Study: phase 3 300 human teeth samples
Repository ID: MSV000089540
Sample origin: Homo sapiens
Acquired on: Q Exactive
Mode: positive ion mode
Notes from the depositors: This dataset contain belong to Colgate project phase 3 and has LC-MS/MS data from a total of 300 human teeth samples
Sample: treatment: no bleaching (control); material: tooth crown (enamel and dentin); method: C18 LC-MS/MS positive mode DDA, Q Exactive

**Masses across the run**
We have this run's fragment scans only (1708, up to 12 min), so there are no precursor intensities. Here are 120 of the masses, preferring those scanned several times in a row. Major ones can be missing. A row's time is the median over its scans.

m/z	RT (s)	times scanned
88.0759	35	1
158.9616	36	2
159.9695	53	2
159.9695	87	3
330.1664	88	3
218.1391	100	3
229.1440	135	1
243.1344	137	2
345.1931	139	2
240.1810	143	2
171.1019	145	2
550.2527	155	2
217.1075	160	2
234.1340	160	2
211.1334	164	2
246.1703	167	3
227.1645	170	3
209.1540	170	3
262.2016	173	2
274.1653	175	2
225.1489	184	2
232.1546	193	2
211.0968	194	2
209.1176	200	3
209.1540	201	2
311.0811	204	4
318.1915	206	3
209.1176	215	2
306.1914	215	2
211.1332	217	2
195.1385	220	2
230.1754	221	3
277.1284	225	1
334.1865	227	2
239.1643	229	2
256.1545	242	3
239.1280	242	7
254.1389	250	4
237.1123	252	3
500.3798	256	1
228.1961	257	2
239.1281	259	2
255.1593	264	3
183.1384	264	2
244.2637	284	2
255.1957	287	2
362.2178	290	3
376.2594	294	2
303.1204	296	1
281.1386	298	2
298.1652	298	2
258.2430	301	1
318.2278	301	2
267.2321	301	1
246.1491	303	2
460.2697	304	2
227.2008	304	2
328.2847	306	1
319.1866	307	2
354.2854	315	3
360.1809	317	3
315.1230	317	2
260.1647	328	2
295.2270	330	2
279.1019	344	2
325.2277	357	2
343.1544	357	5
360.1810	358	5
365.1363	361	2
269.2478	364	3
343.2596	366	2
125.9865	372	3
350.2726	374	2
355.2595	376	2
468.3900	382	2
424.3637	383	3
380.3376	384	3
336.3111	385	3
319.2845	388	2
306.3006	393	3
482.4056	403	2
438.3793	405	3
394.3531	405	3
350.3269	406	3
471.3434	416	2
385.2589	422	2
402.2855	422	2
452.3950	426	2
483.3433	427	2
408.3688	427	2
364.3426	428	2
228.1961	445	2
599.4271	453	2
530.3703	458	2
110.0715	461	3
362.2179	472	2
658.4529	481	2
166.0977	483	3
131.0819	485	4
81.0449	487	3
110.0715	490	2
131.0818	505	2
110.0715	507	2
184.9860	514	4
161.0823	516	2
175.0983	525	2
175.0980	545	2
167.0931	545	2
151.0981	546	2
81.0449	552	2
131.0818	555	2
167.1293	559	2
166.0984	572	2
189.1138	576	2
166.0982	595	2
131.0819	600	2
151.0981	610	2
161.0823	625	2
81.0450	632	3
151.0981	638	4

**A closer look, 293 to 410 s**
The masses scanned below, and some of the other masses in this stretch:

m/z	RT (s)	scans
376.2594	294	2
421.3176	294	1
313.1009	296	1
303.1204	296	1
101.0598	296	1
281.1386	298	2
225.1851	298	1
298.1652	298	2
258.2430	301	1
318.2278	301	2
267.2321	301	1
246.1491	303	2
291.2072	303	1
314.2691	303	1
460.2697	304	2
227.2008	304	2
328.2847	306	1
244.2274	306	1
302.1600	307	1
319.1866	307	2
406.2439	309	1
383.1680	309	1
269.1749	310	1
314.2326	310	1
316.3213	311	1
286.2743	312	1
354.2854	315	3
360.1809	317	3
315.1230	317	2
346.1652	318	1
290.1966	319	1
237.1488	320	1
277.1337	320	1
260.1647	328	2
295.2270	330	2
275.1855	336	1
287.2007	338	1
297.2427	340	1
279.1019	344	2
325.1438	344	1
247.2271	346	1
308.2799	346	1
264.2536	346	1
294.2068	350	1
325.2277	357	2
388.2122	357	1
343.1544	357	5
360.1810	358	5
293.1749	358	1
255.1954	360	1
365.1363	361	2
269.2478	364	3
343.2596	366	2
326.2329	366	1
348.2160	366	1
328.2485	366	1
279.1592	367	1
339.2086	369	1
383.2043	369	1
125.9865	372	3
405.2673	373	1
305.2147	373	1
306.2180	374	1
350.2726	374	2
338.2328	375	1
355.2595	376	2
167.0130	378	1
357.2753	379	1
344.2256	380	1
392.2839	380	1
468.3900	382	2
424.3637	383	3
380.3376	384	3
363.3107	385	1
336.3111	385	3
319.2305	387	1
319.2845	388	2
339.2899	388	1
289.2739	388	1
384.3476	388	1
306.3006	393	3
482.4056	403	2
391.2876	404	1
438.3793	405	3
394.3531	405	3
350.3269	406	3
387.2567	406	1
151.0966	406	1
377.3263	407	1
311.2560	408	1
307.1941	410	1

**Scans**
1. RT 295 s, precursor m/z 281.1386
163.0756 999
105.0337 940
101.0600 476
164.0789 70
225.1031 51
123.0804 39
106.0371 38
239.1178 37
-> Likely formula C15H20O5 ([M+H]+, ion C15H21O5+). Estimated probability 0.97. Class: Benzene and substituted derivatives.
Peak assignments:
- 163.0756: C10H11O2+
- 105.0337: C7H5O+
- 101.0600: C5H9O2+

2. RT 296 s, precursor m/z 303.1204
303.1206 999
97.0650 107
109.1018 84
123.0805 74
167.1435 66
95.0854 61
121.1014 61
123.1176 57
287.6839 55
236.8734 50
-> Comes out with scan 1, and the two masses fit one molecule, C15H20O5, as [M+H]+ there and [M+Na]+ here. That would make the ion C15H20NaO5+.
Peak assignments:
- 303.1206: C15H20NaO5+ precursor
- 167.1435: C11H19O+
- 123.1176: C9H15+
- 123.0805: C8H11O+
- 121.1014: C9H13+
- 109.1018: C8H13+
- 97.0650: C6H9O+
- 95.0854: C7H11+
Ranked candidates for C15H20O5 [M+Na]+:
- diethyl 2-[(4-methoxyphenyl)methyl]propanedioate, CCOC(=O)C(Cc1ccc(OC)cc1)C(=O)OCC 0.20
- diethyl 2-[(3-methoxyphenyl)methyl]propanedioate, CCOC(=O)C(Cc1cccc(OC)c1)C(=O)OCC 0.14
- none of these 0.66

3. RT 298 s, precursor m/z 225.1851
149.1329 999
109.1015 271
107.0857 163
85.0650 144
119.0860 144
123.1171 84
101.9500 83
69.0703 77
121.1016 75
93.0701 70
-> Likely formula C14H24O2 ([M+H]+, ion C14H25O2+). Estimated probability 0.89.
Peak assignments:
- 149.1329: C11H17+ (C3H8O2 lost)
- 123.1171: C9H15+
- 121.1016: C9H13+
- 119.0860: C9H11+
- 109.1015: C8H13+
- 107.0857: C8H11+
- 93.0701: C7H9+
- 85.0650: C5H9O+
- 69.0703: C5H9+

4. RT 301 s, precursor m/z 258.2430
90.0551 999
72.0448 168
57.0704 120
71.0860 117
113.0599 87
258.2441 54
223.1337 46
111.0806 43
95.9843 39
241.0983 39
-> Likely formula C15H31NO2 ([M+H]+, ion C15H32NO2+). Estimated probability 0.95.
Peak assignments:
- 258.2441: C15H32NO2+ precursor
- 113.0599: C6H9O2+
- 111.0806: C7H11O+
- 90.0551: C3H8NO2+
- 72.0448: C3H6NO+
- 71.0860: C5H11+
- 57.0704: C4H9+

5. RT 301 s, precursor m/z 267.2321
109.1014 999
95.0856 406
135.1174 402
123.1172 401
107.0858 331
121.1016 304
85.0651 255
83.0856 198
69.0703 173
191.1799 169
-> Likely formula C17H30O2 ([M+H]+, ion C17H31O2+). Estimated probability 0.78.
Peak assignments:
- 191.1799: C14H23+ (C3H8O2 lost)
- 135.1174: C10H15+
- 123.1172: C9H15+
- 121.1016: C9H13+
- 109.1014: C8H13+
- 107.0858: C8H11+
- 95.0856: C7H11+
- 85.0651: C5H9O+
- 83.0856: C6H11+
- 69.0703: C5H9+

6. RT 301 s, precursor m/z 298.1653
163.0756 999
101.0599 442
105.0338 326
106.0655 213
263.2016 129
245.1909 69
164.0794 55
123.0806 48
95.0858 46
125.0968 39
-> Appears at about the same time as scan 1, and together they fit one molecule, C15H20O5, as [M+H]+ there and [M+NH4]+ here. So this ion is probably C15H24NO5+.
Peak assignments:
- 163.0756: C10H11O2+
- 123.0806: C8H11O+
- 105.0338: C7H5O+
- 101.0599: C5H9O2+
- 95.0858: C7H11+

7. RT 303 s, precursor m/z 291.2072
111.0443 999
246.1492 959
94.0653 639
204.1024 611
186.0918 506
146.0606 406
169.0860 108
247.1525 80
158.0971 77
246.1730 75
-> Losses from the precursor: C2H7N to 246.1492. Ranked ion formulas (unconfirmed): C17H27N2O2+, score 0.78. Top candidate: [M+H]+ of C17H26N2O2. Assuming C17H27N2O2+: fragments: 246.1492 C15H20NO2+, 204.1024 C12H14NO2+, 158.0971 C11H12N+, 146.0606 C9H8NO+, 111.0443 C6H7O2+, 94.0653 C6H8N+. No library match.

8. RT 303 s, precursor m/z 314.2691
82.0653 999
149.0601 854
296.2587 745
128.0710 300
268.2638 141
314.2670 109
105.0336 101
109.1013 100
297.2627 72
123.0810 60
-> Likely formula C18H35NO3 ([M+H]+, ion C18H36NO3+). Estimated probability 0.88.
Peak assignments:
- 314.2670: C18H36NO3+ precursor
- 296.2587: C18H34NO2+ (H2O lost)
- 268.2638: C17H34NO+ (CH2O2 lost)
- 128.0710: C6H10NO2+
- 123.0810: C8H11O+
- 109.1013: C8H13+
- 105.0336: C7H5O+
- 82.0653: C5H8N+

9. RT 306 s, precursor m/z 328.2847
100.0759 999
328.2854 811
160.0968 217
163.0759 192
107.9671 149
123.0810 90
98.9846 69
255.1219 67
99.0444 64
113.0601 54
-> The ion is C19H38NO3+. Estimated probability 0.95.
Peak assignments:
- 328.2854: C19H38NO3+ precursor
- 160.0968: C7H14NO3+
- 123.0810: C8H11O+
- 113.0601: C6H9O2+
- 100.0759: C5H10NO+
- 99.0444: C5H7O2+

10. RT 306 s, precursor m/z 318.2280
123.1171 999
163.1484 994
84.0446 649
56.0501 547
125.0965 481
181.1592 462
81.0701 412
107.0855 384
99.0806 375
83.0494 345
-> The ion is C16H32NO5+. Estimated probability 0.96.
Peak assignments:
- 181.1592: C12H21O+
- 163.1484: C12H19+
- 125.0965: C8H13O+
- 123.1171: C9H15+
- 107.0855: C8H11+
- 99.0806: C6H11O+
- 83.0494: C5H7O+
- 81.0701: C6H9+

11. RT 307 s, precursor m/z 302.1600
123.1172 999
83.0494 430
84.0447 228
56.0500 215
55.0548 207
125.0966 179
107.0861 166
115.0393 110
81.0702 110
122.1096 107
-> The ion is C14H24NO6+. Estimated probability 0.96.
Peak assignments:
- 125.0966: C8H13O+
- 123.1172: C9H15+
- 115.0393: C5H7O3+
- 107.0861: C8H11+
- 84.0447: C4H6NO+
- 83.0494: C5H7O+
- 81.0702: C6H9+
- 56.0500: C3H6N+
- 55.0548: C4H7+

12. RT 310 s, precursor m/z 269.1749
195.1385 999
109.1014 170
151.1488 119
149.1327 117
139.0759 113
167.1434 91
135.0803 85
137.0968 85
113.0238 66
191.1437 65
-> Likely formula C15H24O4 ([M+H]+, ion C15H25O4+). Estimated probability 0.90.
Peak assignments:
- 195.1385: C12H19O2+ (C3H6O2 lost)
- 191.1437: C13H19O+ (C2H6O3 lost)
- 167.1434: C11H19O+
- 151.1488: C11H19+
- 149.1327: C11H17+
- 139.0759: C8H11O2+
- 137.0968: C9H13O+
- 135.0803: C9H11O+
- 113.0238: C5H5O3+
- 109.1014: C8H13+

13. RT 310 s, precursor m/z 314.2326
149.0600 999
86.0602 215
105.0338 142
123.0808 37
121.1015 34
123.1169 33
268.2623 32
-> Best ion formula, uncertain: C17H32NO4+. The call may need more than this one scan. Estimated probability 0.58.
Peak assignments:
- 149.0600: C9H9O2+
- 105.0338: C7H5O+

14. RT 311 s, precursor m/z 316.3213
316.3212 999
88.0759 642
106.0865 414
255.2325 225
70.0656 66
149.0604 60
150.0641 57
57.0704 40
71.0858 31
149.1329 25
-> The ion is C19H42NO2+. Estimated probability 1.00.
Peak assignments:
- 316.3212: C19H42NO2+ precursor
- 71.0858: C5H11+
- 57.0704: C4H9+

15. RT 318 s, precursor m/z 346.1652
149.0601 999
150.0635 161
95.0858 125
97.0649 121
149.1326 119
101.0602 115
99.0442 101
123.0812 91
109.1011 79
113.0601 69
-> The ion is C19H24NO5+. Estimated probability 0.99.
Peak assignments:
- 149.1326: C11H17+
- 149.0601: C9H9O2+
- 123.0812: C8H11O+
- 113.0601: C6H9O2+
- 109.1011: C8H13+
- 101.0602: C5H9O2+
- 99.0442: C5H7O2+
- 97.0649: C6H9O+
- 95.0858: C7H11+

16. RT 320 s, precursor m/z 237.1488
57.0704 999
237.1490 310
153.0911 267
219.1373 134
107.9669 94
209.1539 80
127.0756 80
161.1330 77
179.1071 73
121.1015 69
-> The ion is C14H21O3+. Estimated probability 1.00.
Peak assignments:
- 237.1490: C14H21O3+ precursor
- 209.1539: C13H21O2+ (CO lost)
- 179.1071: C11H15O2+ (C3H6O lost)
- 161.1330: C12H17+ (C2H4O3 lost)
- 153.0911: C9H13O2+ (C5H8O lost)
- 127.0756: C7H11O2+
- 121.1015: C9H13+
- 57.0704: C4H9+

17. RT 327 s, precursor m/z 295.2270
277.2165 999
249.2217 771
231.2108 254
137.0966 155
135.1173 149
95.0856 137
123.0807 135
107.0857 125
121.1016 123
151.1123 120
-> Likely formula C18H30O3 ([M+H]+, ion C18H31O3+). Estimated probability 0.85.
Peak assignments:
- 277.2165: C18H29O2+ (H2O lost)
- 249.2217: C17H29O+ (CH2O2 lost)
- 231.2108: C17H27+ (CH2O2 + H2O lost)
- 151.1123: C10H15O+
- 137.0966: C9H13O+
- 135.1173: C10H15+
- 123.0807: C8H11O+
- 121.1016: C9H13+
- 107.0857: C8H11+
- 95.0856: C7H11+
Ranked candidates for C18H30O3 [M+H]+:
- 13-(3-oxocyclopenten-1-yl)tridecanoic acid, O=C(O)CCCCCCCCCCCCC1=CC(=O)CC1 0.08
- CCCCCC1=C(CCCCCCCC(=O)O)CCC1=O (in silico) 0.04
- 8-((1R,5S)-2-oxo-5-pentylcyclopent-3-en-1-yl)octanoic acid, CCCCCC1C=CC(=O)C1CCCCCCCC(=O)O 0.04
- none of these 0.84

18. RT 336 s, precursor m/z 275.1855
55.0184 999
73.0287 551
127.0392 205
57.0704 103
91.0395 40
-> Best ion formula, uncertain: C14H27O5+. This ion alone may not settle the call. Estimated probability 0.69.
Peak assignments:
- 127.0392: C6H7O3+
- 73.0287: C3H5O2+
- 57.0704: C4H9+
- 55.0184: C3H3O+

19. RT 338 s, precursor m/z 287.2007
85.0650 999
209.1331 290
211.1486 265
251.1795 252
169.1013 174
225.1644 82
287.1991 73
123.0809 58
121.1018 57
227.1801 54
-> The ion is C19H27O2+. Estimated probability 0.99.
Peak assignments:
- 287.1991: C19H27O2+ precursor
- 251.1795: C19H23+ (2 H2O lost)
- 227.1801: C17H23+ (C2H4O2 lost)
- 225.1644: C17H21+ (C2H6O2 lost)
- 211.1486: C16H19+ (C3H8O2 lost)
- 209.1331: C16H17+
- 169.1013: C13H13+
- 123.0809: C8H11O+
- 121.1018: C9H13+
- 85.0650: C5H9O+

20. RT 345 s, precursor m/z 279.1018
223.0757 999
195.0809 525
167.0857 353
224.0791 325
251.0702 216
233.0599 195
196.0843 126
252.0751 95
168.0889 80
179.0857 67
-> The ion is C18H15O3+. Estimated probability 1.00.
Peak assignments:
- 251.0702: C16H11O3+ (C2H4 lost)
- 233.0599: C16H9O2+ (C2H6O lost)
- 223.0757: C15H11O2+ (C3H4O lost)
- 195.0809: C14H11O+ (C4H4O2 lost)
- 179.0857: C14H11+
- 167.0857: C13H11+

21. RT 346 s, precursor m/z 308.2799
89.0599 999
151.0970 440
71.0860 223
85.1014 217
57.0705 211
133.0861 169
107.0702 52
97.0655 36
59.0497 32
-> Likely formula C16H34O4 ([M+NH4]+, ion C16H38NO4+). Estimated probability 0.96. Class: Organooxygen compounds.
Peak assignments:
- 151.0970: C6H15O4+
- 107.0702: C4H11O3+
- 85.1014: C6H13+
- 71.0860: C5H11+
- 57.0705: C4H9+
Ranked candidates for C16H34O4 [M+NH4]+:
- 2-[2-(2-decoxyethoxy)ethoxy]ethanol, CCCCCCCCCCOCCOCCOCCO 0.49
- 2-[2-[2-(8-methylnonoxy)ethoxy]ethoxy]ethanol, CC(C)CCCCCCCOCCOCCOCCO 0.14
- 2-[2-[2-(3-methylnonoxy)ethoxy]ethoxy]ethanol, CCCCCCC(C)CCOCCOCCOCCO 0.06
- 2-[2-[2-(7-methylnonoxy)ethoxy]ethoxy]ethanol, CCC(C)CCCCCCOCCOCCOCCO 0.04
- none of these 0.27

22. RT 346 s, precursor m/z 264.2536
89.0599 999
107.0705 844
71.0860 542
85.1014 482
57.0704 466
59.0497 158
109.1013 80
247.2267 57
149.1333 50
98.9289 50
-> Likely formula C14H30O3 ([M+NH4]+, ion C14H34NO3+). Estimated probability 0.96.
Peak assignments:
- 247.2267: C14H31O3+ (NH3 lost)
- 109.1013: C8H13+
- 107.0705: C4H11O3+
- 85.1014: C6H13+
- 71.0860: C5H11+
- 59.0497: C3H7O+
- 57.0704: C4H9+
Ranked candidates for C14H30O3 [M+NH4]+:
- 2-(2-decoxyethoxy)ethanol, CCCCCCCCCCOCCOCCO 0.24
- 2-[2-(8-methylnonoxy)ethoxy]ethanol, CC(C)CCCCCCCOCCOCCO 0.08
- 2-[2-(7-methylnonoxy)ethoxy]ethanol, CCC(C)CCCCCCOCCOCCO 0.04
- none of these 0.64

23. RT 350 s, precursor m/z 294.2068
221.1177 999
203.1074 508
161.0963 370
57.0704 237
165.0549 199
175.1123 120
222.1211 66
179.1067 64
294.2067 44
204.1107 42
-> The ion is C17H28NO3+. Estimated probability 1.00. Class: Benzene and substituted derivatives.
Peak assignments:
- 294.2067: C17H28NO3+ precursor
- 221.1177: C13H17O3+ (C4H11N lost)
- 179.1067: C11H15O2+
- 175.1123: C12H15O+
- 165.0549: C9H9O3+
- 161.0963: C11H13O+
- 57.0704: C4H9+

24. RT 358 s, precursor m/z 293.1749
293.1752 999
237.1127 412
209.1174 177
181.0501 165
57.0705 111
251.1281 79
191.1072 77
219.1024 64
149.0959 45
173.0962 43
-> The ion is C17H25O4+. Estimated probability 1.00.
Peak assignments:
- 293.1752: C17H25O4+ precursor
- 251.1281: C14H19O4+ (C3H6 lost)
- 237.1127: C13H17O4+ (C4H8 lost)
- 219.1024: C13H15O3+ (C4H10O lost)
- 209.1174: C12H17O3+ (C5H8O lost)
- 191.1072: C12H15O2+
- 181.0501: C9H9O4+
- 173.0962: C12H13O+
- 149.0959: C10H13O+
- 57.0705: C4H9+

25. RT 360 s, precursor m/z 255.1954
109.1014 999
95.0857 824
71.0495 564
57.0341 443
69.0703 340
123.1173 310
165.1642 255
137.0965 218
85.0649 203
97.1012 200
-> Likely formula C15H26O3 ([M+H]+, ion C15H27O3+). Estimated probability 0.82.
Peak assignments:
- 165.1642: C12H21+ (C3H6O3 lost)
- 137.0965: C9H13O+
- 123.1173: C9H15+
- 109.1014: C8H13+
- 97.1012: C7H13+
- 95.0857: C7H11+
- 85.0649: C5H9O+
- 71.0495: C4H7O+
- 69.0703: C5H9+
- 57.0341: C3H5O+

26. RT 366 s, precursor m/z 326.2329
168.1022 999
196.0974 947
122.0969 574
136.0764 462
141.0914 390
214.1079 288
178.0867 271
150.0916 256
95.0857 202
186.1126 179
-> The ion is C18H32NO4+. Estimated probability 1.00.
Peak assignments:
- 214.1079: C10H16NO4+
- 196.0974: C10H14NO3+
- 186.1126: C9H16NO3+
- 178.0867: C10H12NO2+
- 168.1022: C9H14NO2+
- 150.0916: C9H12NO+
- 141.0914: C8H13O2+
- 136.0764: C8H10NO+
- 122.0969: C8H12N+
- 95.0857: C7H11+

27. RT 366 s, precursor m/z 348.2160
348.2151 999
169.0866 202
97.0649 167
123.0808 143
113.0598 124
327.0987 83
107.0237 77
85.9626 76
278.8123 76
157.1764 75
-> Likely formula C18H31NO4 ([M+Na]+, ion C18H31NNaO4+). This ion alone may not settle the call. Estimated probability 0.91.
Peak assignments:
- 348.2151: C18H31NNaO4+ precursor
- 169.0866: C9H13O3+
- 123.0808: C8H11O+
- 113.0598: C6H9O2+
- 97.0649: C6H9O+

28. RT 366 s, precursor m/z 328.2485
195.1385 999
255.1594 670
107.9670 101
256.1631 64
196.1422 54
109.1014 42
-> Likely formula C18H30O4 ([M+NH4]+, ion C18H34NO4+). Estimated probability 0.94.
Peak assignments:
- 255.1594: C14H23O4+ (C4H11N lost)
- 195.1385: C12H19O2+
- 109.1014: C8H13+

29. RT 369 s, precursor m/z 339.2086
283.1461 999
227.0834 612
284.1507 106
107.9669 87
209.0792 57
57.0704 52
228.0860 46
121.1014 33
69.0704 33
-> Losses from the precursor: C4H8 to 283.1461. By mass alone: 57.0704 C4H9+. Ranked ion formulas (unconfirmed): C19H32O3P+, score 0.17; C20H32ClO2+, score 0.09. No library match.

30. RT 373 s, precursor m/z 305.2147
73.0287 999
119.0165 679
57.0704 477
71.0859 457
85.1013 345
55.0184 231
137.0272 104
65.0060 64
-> Likely formula C16H32O3S ([M+H]+, ion C16H33O3S+). Estimated probability 0.98.
Peak assignments:
- 137.0272: C4H9O3S+
- 119.0165: C4H7O2S+
- 85.1013: C6H13+
- 73.0287: C3H5O2+
- 71.0859: C5H11+
- 65.0060: CH5OS+
- 57.0704: C4H9+
- 55.0184: C3H3O+
Ranked candidates for C16H32O3S [M+H]+:
- CCCCCCCCCCCCOC(=O)CC[S+](C)[O-] (in silico) 0.16
- none of these 0.84

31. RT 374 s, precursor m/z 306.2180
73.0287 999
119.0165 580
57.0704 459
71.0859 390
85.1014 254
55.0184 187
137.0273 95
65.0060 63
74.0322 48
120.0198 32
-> Likely formula C16H32O3S ([M+H]+, ion C16H33O3S+). The selected precursor is its M+1 isotope peak. Estimated probability 0.86.

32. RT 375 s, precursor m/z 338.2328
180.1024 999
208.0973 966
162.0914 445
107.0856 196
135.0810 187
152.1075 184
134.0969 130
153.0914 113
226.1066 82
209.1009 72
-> Likely formula C19H31NO4 ([M+H]+, ion C19H32NO4+). Estimated probability 0.90.
Peak assignments:
- 208.0973: C11H14NO3+
- 180.1024: C10H14NO2+
- 162.0914: C10H12NO+
- 153.0914: C9H13O2+
- 152.1075: C9H14NO+
- 135.0810: C9H11O+
- 134.0969: C9H12N+
- 107.0856: C8H11+

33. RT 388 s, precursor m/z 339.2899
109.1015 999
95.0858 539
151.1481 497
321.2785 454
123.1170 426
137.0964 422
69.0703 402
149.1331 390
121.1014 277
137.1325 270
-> The ion is C21H39O3+. Estimated probability 0.99.
Peak assignments:
- 321.2785: C21H37O2+ (H2O lost)
- 151.1481: C11H19+
- 149.1331: C11H17+
- 137.1325: C10H17+
- 137.0964: C9H13O+
- 123.1170: C9H15+
- 121.1014: C9H13+
- 109.1015: C8H13+
- 95.0858: C7H11+
- 69.0703: C5H9+

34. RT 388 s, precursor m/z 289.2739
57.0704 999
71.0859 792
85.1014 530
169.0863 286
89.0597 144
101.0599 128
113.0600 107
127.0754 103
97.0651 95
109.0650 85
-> Likely formula C17H36O3 ([M+H]+, ion C17H37O3+). Estimated probability 0.93. Class: Organooxygen compounds.
Peak assignments:
- 101.0599: C5H9O2+
- 97.0651: C6H9O+
- 85.1014: C6H13+
- 71.0859: C5H11+
- 57.0704: C4H9+
Ranked candidates for C17H36O3 [M+H]+:
- 2-(2-tridecoxyethoxy)ethanol, CCCCCCCCCCCCCOCCOCCO 0.27
- none of these 0.73

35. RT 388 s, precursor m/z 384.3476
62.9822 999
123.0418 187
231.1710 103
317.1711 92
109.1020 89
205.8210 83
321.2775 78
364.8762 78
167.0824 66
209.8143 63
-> Best ion formula, uncertain: C23H46NO3+. Much of the strong signal is not assigned to this ion.

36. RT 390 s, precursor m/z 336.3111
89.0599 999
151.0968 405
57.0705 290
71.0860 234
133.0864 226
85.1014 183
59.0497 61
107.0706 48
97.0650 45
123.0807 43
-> Likely Triethylene Glycol Monododecyl Ether, CCCCCCCCCCCCOCCOCCOCCO or a close isomer (C18H38O4, [M+NH4]+). Estimated probability 0.77. Class: Organooxygen compounds.
Peak assignments:
- 151.0968: C6H15O4+
- 123.0807: C8H11O+
- 107.0706: C4H11O3+
- 97.0650: C6H9O+
- 85.1014: C6H13+
- 71.0860: C5H11+
- 59.0497: C3H7O+
- 57.0705: C4H9+

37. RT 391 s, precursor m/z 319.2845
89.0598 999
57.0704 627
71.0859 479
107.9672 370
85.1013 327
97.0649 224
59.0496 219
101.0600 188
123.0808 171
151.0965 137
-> Elutes with scan 36, and together they fit one molecule, C18H38O4, as [M+NH4]+ there and [M+H]+ here. The ion is then C18H39O4+.
Peak assignments:
- 151.0965: C6H15O4+
- 123.0808: C8H11O+
- 101.0600: C5H9O2+
- 97.0649: C6H9O+
- 85.1013: C6H13+
- 71.0859: C5H11+
- 59.0496: C3H7O+
- 57.0704: C4H9+
Ranked candidates for C18H38O4 [M+H]+:
- Triethylene Glycol Monododecyl Ether, CCCCCCCCCCCCOCCOCCOCCO 0.21
- none of these 0.79

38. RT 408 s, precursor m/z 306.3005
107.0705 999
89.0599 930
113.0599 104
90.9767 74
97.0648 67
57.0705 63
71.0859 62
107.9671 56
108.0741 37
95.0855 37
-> [M+NH4]+ of C17H36O3; a weak lead is 2-(2-tridecoxyethoxy)ethanol, CCCCCCCCCCCCCOCCOCCO or something close to it. Estimated probability 0.64.
Peak assignments:
- 107.0705: C4H11O3+
- 97.0648: C6H9O+
- 71.0859: C5H11+
- 57.0705: C4H9+

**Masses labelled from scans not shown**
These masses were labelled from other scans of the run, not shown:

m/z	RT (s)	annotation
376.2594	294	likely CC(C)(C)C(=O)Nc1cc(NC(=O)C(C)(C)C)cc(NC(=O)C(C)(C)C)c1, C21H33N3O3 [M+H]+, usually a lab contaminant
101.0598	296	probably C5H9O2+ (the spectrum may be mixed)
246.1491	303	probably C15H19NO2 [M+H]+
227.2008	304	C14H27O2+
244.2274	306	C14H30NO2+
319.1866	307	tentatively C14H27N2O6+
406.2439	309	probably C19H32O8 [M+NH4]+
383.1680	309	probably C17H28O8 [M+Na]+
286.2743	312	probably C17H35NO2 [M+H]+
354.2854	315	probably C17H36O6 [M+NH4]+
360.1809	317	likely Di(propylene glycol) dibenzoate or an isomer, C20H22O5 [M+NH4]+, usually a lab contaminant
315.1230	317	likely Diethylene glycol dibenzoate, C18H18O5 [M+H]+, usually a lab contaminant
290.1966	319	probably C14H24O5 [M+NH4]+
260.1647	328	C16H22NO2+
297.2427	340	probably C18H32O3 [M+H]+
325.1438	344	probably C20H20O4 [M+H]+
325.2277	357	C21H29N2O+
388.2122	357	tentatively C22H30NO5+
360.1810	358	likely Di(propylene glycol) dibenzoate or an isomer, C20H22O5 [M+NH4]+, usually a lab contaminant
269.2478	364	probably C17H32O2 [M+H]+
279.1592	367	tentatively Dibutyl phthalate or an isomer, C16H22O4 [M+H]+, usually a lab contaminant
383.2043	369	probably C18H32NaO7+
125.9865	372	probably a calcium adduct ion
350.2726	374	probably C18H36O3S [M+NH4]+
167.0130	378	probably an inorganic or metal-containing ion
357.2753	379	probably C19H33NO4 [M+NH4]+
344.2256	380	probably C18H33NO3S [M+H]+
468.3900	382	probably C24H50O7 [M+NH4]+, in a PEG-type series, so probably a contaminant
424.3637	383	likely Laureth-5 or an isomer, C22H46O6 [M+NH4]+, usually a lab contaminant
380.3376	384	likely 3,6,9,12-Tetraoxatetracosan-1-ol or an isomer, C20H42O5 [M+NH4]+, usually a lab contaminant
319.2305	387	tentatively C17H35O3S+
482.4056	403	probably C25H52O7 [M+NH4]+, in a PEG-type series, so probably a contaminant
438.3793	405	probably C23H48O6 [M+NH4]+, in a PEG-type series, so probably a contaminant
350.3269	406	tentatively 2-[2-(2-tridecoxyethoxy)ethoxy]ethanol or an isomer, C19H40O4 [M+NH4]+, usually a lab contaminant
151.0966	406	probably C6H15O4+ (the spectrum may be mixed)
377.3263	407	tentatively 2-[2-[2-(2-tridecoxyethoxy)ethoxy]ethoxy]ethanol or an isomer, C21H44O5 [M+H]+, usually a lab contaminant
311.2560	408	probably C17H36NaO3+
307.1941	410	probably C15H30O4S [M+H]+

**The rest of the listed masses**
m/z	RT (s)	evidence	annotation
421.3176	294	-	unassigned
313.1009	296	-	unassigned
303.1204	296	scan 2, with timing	probably [M+Na]+ of the molecule that gives 281.1386 (C15H20O5)
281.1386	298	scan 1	probably C15H20O5 [M+H]+
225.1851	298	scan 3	probably C14H24O2 [M+H]+
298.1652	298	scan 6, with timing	probably [M+NH4]+ of the molecule that gives 281.1386 (C15H20O5)
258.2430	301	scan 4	probably C15H31NO2 [M+H]+
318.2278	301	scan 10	C16H32NO5+
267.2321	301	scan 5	probably C17H30O2 [M+H]+
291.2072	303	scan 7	unassigned
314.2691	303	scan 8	probably C18H35NO3 [M+H]+
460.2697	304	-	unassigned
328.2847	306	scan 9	C19H38NO3+
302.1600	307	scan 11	C14H24NO6+
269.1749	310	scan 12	probably C15H24O4 [M+H]+
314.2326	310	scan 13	tentatively C17H32NO4+
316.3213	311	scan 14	C19H42NO2+
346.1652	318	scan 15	C19H24NO5+
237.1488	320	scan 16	C14H21O3+
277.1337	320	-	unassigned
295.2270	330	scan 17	probably C18H30O3 [M+H]+
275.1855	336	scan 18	tentatively C14H27O5+
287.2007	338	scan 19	C19H27O2+
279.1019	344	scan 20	C18H15O3+
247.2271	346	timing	probably [M+H]+ of the molecule that gives 264.2536 (C14H30O3)
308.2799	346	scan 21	probably C16H34O4 [M+NH4]+
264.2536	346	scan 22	probably C14H30O3 [M+NH4]+
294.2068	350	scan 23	C17H28NO3+
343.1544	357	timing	probably [M+H]+ of the molecule that gives 360.1810 (likely Di(propylene glycol) dibenzoate or an isomer), usually a lab contaminant
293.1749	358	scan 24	C17H25O4+
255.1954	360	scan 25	probably C15H26O3 [M+H]+
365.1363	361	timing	probably [M+Na]+ of the molecule that gives 360.1810 (likely Di(propylene glycol) dibenzoate or an isomer), usually a lab contaminant
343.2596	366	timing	probably [M+NH4]+ of the molecule that gives 348.2160 (C18H31NO4)
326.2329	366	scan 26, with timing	probably [M+H]+ of the molecule that gives 348.2160 (C18H31NO4)
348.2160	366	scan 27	probably C18H31NO4 [M+Na]+
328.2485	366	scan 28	probably C18H30O4 [M+NH4]+
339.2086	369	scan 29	unassigned
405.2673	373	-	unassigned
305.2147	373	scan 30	probably C16H32O3S [M+H]+
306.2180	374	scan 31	perhaps an isotope peak of C16H33O3S+
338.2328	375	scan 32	probably C19H31NO4 [M+H]+
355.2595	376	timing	probably [M+NH4]+ of the molecule that gives 338.2328 (C19H31NO4)
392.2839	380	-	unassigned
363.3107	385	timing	probably [M+H]+ of the molecule that gives 380.3376 (likely 3,6,9,12-Tetraoxatetracosan-1-ol or an isomer), usually a lab contaminant
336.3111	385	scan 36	likely Triethylene Glycol Monododecyl Ether or an isomer, C18H38O4 [M+NH4]+, usually a lab contaminant
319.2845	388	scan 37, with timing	probably [M+H]+ of the molecule that gives 336.3111 (likely Triethylene Glycol Monododecyl Ether or an isomer), usually a lab contaminant
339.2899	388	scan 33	C21H39O3+
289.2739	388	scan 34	probably C17H36O3 [M+H]+
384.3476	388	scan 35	tentatively C23H46NO3+ (the spectrum may be mixed)
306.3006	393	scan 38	tentatively 2-(2-tridecoxyethoxy)ethanol or an isomer, C17H36O3 [M+NH4]+, usually a lab contaminant
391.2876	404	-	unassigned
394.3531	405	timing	probably [M+NH4]+ of the molecule that gives 377.3263 (C21H44O5), usually a lab contaminant
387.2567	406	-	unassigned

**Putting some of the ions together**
- At 298 s, 3 masses probably come from one molecule, C15H20O5: 281.1386 [M+H]+, 303.1204 [M+Na]+ and 298.1652 [M+NH4]+.
- At 346 s, 2 masses probably come from one molecule, C14H30O3: 264.2536 [M+NH4]+ and 247.2271 [M+H]+.
- At 358 s, 3 masses probably come from one molecule, likely Di(propylene glycol) dibenzoate or an isomer (C20H22O5), usually a lab contaminant: 360.1810 [M+NH4]+, 343.1544 [M+H]+ and 365.1363 [M+Na]+.
- At 366 s, 3 masses probably come from one molecule, C18H31NO4: 348.2160 [M+Na]+, 326.2329 [M+H]+ and 343.2596 [M+NH4]+.
- At 375 s, 2 masses probably come from one molecule, C19H31NO4: 338.2328 [M+H]+ and 355.2595 [M+NH4]+.
- At 384 s, 2 masses probably come from one molecule, likely 3,6,9,12-Tetraoxatetracosan-1-ol or an isomer (C20H42O5), usually a lab contaminant: 380.3376 [M+NH4]+ and 363.3107 [M+H]+.
- At 385 s, 2 masses probably come from one molecule, likely Triethylene Glycol Monododecyl Ether or an isomer (C18H38O4), usually a lab contaminant: 336.3111 [M+NH4]+ and 319.2845 [M+H]+.
- At 407 s, 2 masses probably come from one molecule, tentatively 2-[2-[2-(2-tridecoxyethoxy)ethoxy]ethoxy]ethanol or an isomer (C21H44O5), usually a lab contaminant: 377.3263 [M+H]+ and 394.3531 [M+NH4]+.